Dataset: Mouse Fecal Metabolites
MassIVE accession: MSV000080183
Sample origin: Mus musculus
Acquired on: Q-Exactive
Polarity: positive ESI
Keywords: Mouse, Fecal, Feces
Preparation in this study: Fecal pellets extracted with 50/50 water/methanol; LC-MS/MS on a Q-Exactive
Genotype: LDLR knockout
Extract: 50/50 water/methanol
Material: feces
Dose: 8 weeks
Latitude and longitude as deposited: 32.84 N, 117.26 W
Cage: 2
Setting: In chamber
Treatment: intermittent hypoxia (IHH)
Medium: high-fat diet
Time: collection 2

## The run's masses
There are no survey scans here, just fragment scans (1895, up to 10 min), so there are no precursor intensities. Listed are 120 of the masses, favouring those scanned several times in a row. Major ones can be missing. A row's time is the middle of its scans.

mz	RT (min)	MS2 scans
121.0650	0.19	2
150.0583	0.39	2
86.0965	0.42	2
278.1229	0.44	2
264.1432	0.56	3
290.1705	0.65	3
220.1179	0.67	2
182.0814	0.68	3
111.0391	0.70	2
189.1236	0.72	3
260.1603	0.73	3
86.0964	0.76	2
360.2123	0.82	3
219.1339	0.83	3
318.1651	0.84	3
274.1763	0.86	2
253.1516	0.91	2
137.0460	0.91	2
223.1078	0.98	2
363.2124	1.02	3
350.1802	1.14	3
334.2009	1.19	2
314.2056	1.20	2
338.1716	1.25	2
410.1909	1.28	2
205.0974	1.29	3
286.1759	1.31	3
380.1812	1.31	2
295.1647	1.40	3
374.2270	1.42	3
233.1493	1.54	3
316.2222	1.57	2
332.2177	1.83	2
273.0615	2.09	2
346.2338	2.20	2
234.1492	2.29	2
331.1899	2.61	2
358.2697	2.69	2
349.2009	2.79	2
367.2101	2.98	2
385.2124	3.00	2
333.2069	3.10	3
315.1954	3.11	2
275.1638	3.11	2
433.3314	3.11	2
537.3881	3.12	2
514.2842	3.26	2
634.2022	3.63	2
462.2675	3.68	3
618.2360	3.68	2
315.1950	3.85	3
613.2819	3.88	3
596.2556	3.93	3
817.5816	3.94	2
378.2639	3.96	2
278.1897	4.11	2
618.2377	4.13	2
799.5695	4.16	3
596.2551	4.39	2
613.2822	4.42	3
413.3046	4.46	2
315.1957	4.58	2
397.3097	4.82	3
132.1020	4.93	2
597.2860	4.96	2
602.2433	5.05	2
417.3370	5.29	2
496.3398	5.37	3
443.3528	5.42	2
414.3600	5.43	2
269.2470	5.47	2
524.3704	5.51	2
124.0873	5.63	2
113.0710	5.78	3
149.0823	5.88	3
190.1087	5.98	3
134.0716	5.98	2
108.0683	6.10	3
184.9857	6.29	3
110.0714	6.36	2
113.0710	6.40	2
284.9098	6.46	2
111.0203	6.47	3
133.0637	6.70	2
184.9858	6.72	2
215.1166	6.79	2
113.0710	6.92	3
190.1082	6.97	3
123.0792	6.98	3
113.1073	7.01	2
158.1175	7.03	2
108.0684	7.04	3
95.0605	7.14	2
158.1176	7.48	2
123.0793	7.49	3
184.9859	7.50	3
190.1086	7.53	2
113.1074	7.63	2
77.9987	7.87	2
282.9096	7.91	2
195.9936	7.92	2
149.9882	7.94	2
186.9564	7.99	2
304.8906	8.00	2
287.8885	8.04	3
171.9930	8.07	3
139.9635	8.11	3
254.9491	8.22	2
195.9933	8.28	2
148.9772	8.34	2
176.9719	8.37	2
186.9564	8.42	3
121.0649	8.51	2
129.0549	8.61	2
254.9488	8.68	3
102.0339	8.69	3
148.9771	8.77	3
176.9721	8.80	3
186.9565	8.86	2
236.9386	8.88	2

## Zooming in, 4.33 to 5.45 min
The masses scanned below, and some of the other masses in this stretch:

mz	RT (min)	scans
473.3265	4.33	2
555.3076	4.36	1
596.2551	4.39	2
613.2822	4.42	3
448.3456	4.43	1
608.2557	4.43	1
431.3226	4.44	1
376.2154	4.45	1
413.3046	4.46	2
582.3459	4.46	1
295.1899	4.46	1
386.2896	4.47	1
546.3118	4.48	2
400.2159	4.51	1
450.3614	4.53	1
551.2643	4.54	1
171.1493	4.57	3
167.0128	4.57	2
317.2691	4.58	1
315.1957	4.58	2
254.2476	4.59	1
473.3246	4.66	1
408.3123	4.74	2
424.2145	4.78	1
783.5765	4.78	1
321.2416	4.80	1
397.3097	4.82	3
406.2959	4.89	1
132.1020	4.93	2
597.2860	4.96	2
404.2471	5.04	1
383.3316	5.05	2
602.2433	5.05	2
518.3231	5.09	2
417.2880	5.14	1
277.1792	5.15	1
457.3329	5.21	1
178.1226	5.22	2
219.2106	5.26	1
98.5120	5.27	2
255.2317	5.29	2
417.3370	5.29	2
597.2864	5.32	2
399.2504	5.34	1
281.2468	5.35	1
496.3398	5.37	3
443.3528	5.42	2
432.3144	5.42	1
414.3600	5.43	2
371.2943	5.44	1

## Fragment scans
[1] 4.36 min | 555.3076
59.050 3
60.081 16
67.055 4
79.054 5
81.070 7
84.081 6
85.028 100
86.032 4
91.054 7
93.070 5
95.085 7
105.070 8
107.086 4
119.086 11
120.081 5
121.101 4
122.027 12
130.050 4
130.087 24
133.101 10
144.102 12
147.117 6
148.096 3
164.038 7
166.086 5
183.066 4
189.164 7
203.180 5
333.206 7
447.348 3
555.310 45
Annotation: Fragments with one fitting formula: 133.101 C10H13+, 119.086 C9H11+, 105.070 C8H9+, 85.028 C4H5O2+, 60.081 C3H10N+.

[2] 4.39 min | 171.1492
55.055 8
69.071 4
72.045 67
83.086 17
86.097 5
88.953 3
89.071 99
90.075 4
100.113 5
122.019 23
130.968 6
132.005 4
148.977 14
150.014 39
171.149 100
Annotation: Tentatively 3-Cyclohexyl-1,1-dimethylurea, CN(C)C(=O)NC1CCCCC1 (C9H18N2O, [M+H]+). (p = 0.63). Likely class: Organic carbonic acids and derivatives.
Chance of each structure for C9H18N2O [M+H]+: 3-Cyclohexyl-1,1-dimethylurea, CN(C)C(=O)NC1CCCCC1: 63%; not listed: 37%

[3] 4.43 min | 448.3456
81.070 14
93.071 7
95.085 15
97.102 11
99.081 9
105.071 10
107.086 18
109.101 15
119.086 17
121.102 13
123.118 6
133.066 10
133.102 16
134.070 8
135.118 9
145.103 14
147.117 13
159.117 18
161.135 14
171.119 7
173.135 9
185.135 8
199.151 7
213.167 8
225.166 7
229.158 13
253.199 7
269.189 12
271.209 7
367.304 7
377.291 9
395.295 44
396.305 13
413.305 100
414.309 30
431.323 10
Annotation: Tentatively CC(CCCC(C)C1CCC2C3C(O)CC4=CC(=O)CCC4(C)C3CCC12C)C(=O)O or a related isomer (C27H42O4, [M+NH4]+). (p = 0.58). Likely class: Steroids and steroid derivatives.
Chance of each structure for C27H42O4 [M+NH4]+: CC(CCCC(C)C1CCC2C3C(O)CC4=CC(=O)CCC4(C)C3CCC12C)C(=O)O: 28%; not listed: 72%

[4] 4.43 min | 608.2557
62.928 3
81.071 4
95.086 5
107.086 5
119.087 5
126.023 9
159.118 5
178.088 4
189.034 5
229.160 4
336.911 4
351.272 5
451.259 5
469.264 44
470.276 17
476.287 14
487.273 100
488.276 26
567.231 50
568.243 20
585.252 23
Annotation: Fragments with one fitting formula: 119.087 C9H11+, 107.086 C8H11+.

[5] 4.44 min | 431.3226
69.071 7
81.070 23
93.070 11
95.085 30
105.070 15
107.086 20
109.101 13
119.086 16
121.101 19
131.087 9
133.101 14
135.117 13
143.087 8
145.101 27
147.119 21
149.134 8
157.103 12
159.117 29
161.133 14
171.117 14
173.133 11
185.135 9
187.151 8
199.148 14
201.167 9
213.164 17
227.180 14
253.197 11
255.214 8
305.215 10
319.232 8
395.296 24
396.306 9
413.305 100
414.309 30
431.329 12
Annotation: Fragments with one fitting formula: 159.117 C12H15+, 145.101 C11H13+, 107.086 C8H11+, 95.085 C7H11+, 81.070 C6H9+.

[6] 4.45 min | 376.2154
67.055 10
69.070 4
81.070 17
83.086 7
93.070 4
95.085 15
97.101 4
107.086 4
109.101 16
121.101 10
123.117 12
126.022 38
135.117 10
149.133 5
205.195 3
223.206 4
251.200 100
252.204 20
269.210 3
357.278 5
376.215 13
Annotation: Tentatively the lipid FA 16:2;O amide of taurine (C18H33NO5S, [M+H]+). (p = 0.63)

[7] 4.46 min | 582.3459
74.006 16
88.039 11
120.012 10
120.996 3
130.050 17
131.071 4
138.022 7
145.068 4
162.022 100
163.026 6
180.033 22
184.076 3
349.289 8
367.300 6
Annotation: Fragments with one fitting formula: 130.050 C5H8NO3+, 88.039 C3H6NO2+. Ranked ion formulas (unconfirmed): C31H52NO7S+, score 0.29.

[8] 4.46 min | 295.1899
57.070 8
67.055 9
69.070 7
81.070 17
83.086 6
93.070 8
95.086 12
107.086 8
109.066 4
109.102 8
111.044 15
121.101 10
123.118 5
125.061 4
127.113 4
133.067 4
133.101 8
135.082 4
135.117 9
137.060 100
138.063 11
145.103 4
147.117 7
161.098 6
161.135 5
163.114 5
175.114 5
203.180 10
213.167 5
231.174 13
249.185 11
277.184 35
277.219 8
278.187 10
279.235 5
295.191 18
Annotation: Precursor loses CH2O2 to 249.185, CH2O2 + H2O to 231.174. Likely formula C17H26O4 ([M+H]+, ion C17H27O4+). (p = 0.82)

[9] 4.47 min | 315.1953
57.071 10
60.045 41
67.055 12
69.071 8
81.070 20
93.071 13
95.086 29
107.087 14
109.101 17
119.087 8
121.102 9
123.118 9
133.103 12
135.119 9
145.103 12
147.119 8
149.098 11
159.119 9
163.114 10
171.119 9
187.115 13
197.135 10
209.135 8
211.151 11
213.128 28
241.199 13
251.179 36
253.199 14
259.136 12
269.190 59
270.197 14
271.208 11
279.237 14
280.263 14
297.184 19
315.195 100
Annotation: Precursor loses H2O to 297.184, CH2O2 to 269.190, CH2O2 + H2O to 251.179. Composition C20H27O3+; not identified further.

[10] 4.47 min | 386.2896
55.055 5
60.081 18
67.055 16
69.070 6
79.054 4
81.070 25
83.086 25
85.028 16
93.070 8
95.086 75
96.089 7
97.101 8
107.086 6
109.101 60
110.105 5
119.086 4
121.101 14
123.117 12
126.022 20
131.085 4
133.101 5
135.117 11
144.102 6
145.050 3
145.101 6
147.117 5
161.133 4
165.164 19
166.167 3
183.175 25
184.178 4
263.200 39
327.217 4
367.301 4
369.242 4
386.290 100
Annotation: Likely formula C21H39NO5 ([M+H]+, ion C21H40NO5+). (p = 0.80)

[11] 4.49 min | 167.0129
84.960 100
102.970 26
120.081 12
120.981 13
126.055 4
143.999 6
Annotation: Likely inorganic or metal-containing ion. (p = 0.80)

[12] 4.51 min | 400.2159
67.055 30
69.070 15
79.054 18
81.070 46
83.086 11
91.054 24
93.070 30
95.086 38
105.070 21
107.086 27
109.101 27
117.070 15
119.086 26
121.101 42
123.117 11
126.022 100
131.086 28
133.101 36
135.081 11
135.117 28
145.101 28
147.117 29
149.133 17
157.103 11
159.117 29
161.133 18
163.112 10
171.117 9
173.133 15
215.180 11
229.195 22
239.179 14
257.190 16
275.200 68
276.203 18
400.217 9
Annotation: Level 4: C20H33NO5S | [M+H]+.

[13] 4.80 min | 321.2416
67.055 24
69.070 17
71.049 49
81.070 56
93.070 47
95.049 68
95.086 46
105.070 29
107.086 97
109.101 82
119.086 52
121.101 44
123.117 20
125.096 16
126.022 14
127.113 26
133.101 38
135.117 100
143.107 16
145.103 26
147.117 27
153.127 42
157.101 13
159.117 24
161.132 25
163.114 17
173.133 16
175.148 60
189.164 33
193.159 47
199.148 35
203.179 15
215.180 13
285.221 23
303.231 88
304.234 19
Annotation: Assigned product ions: 135.117 C10H15+, 107.086 C8H11+. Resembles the [M+H]+ spectrum of FA 18:4 (m/z 277.2162); the precursor differs by +C2H4O. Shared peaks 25, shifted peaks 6. That gives C20H32O3 ([M+H]+). The scaffold is a hypothesis.

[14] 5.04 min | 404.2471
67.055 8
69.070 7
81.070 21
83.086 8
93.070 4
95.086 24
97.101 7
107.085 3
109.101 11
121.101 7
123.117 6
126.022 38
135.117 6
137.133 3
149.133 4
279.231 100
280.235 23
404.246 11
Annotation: Precursor ion composition C20H38NO5S+; no structure assigned.

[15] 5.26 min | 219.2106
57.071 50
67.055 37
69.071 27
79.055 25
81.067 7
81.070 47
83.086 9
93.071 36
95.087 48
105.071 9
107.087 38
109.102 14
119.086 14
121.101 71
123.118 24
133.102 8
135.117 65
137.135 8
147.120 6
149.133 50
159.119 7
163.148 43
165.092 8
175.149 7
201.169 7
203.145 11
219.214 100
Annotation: Precursor loses C4H8 to 163.148. Fragments with one fitting formula: 149.133 C11H17+, 135.117 C10H15+, 121.101 C9H13+, 95.087 C7H11+, 57.071 C4H9+. Ranked ion formulas (unconfirmed): C16H27+, score 0.89.

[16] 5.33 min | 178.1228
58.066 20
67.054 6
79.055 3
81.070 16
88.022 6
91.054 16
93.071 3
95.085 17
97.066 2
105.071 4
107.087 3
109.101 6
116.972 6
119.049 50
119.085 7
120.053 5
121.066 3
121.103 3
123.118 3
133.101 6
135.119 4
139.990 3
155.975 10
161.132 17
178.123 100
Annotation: Composition C11H16NO+; not identified further. (p = 0.99)

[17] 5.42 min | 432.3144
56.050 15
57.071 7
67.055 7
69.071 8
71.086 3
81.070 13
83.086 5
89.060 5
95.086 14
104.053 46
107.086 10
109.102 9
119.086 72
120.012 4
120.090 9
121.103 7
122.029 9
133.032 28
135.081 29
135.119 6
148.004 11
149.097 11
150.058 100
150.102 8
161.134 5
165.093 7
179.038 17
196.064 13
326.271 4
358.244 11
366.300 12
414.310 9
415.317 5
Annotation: Peaks explained: 150.058 C5H12NO2S+, 119.086 C9H11+, 104.053 C4H10NS+. Likely formula C23H45NO4S ([M+H]+, ion C23H46NO4S+). (p = 0.95) Likely class: Carboxylic acids and derivatives.

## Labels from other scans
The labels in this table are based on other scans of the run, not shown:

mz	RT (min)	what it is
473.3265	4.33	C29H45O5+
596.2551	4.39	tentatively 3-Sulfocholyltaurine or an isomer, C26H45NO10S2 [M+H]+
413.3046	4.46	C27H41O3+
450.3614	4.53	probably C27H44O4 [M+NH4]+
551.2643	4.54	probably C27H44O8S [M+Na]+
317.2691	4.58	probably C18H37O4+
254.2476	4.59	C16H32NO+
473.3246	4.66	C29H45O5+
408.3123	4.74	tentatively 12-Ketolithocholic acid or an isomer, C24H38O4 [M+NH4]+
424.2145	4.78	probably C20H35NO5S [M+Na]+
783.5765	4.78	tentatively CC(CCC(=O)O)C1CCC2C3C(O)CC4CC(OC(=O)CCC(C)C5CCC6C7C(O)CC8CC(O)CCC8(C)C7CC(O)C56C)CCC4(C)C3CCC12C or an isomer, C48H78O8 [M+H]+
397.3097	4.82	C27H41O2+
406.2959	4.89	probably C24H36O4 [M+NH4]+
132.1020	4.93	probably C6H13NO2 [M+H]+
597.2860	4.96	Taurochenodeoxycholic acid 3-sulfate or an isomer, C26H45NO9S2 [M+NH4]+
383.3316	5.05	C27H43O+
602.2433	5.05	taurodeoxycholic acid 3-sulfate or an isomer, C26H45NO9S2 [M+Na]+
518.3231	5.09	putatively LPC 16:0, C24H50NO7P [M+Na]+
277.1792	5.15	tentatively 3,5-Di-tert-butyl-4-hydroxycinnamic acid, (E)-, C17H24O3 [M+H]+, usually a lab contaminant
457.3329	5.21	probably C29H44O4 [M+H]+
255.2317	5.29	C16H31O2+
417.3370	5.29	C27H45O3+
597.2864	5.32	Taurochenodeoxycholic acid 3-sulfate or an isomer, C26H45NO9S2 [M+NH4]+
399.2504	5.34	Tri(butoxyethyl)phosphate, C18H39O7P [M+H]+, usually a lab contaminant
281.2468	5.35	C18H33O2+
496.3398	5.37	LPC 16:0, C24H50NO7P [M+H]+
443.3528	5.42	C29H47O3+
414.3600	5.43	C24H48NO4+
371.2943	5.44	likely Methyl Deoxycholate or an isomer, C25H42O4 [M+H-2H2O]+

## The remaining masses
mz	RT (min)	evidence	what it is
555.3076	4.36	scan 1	unknown
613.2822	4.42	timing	probably [M+NH4]+ of the molecule that gives 596.2551 (tentatively 3-Sulfocholyltaurine or an isomer)
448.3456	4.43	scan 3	tentatively CC(CCCC(C)C1CCC2C3C(O)CC4=CC(=O)CCC4(C)C3CCC12C)C(=O)O or an isomer, C27H42O4 [M+NH4]+
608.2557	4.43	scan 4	unknown
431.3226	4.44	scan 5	unknown
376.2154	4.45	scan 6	tentatively FA 16:2;O amide of taurine, C18H33NO5S [M+H]+
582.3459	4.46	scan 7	unknown
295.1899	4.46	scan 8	probably C17H26O4 [M+H]+
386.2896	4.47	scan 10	probably C21H39NO5 [M+H]+
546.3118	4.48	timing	probably [M+NH4]+ of the molecule that gives 551.2643 (C27H44O8S)
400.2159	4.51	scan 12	probably C20H33NO5S [M+H]+
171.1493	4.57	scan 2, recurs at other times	tentatively 3-Cyclohexyl-1,1-dimethylurea, C9H18N2O [M+H]+ (perhaps background, or a peak's tail)
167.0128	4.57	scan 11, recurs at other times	probably an inorganic or metal-containing ion (perhaps background, or a peak's tail)
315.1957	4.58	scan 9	probably C20H27O3+
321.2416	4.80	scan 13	probably C20H32O3 [M+H]+
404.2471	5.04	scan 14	C20H38NO5S+
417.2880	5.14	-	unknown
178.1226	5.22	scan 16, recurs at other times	C11H16NO+ (perhaps background, or a peak's tail)
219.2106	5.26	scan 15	unknown
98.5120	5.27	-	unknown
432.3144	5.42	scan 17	probably C23H45NO4S [M+H]+

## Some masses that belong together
- At 4.39 min, 2 masses probably come from one molecule, tentatively 3-Sulfocholyltaurine or an isomer (C26H45NO10S2): 596.2551 [M+H]+ and 613.2822 [M+NH4]+.
- At 4.54 min, 2 masses probably come from one molecule, C27H44O8S: 551.2643 [M+Na]+ and 546.3118 [M+NH4]+.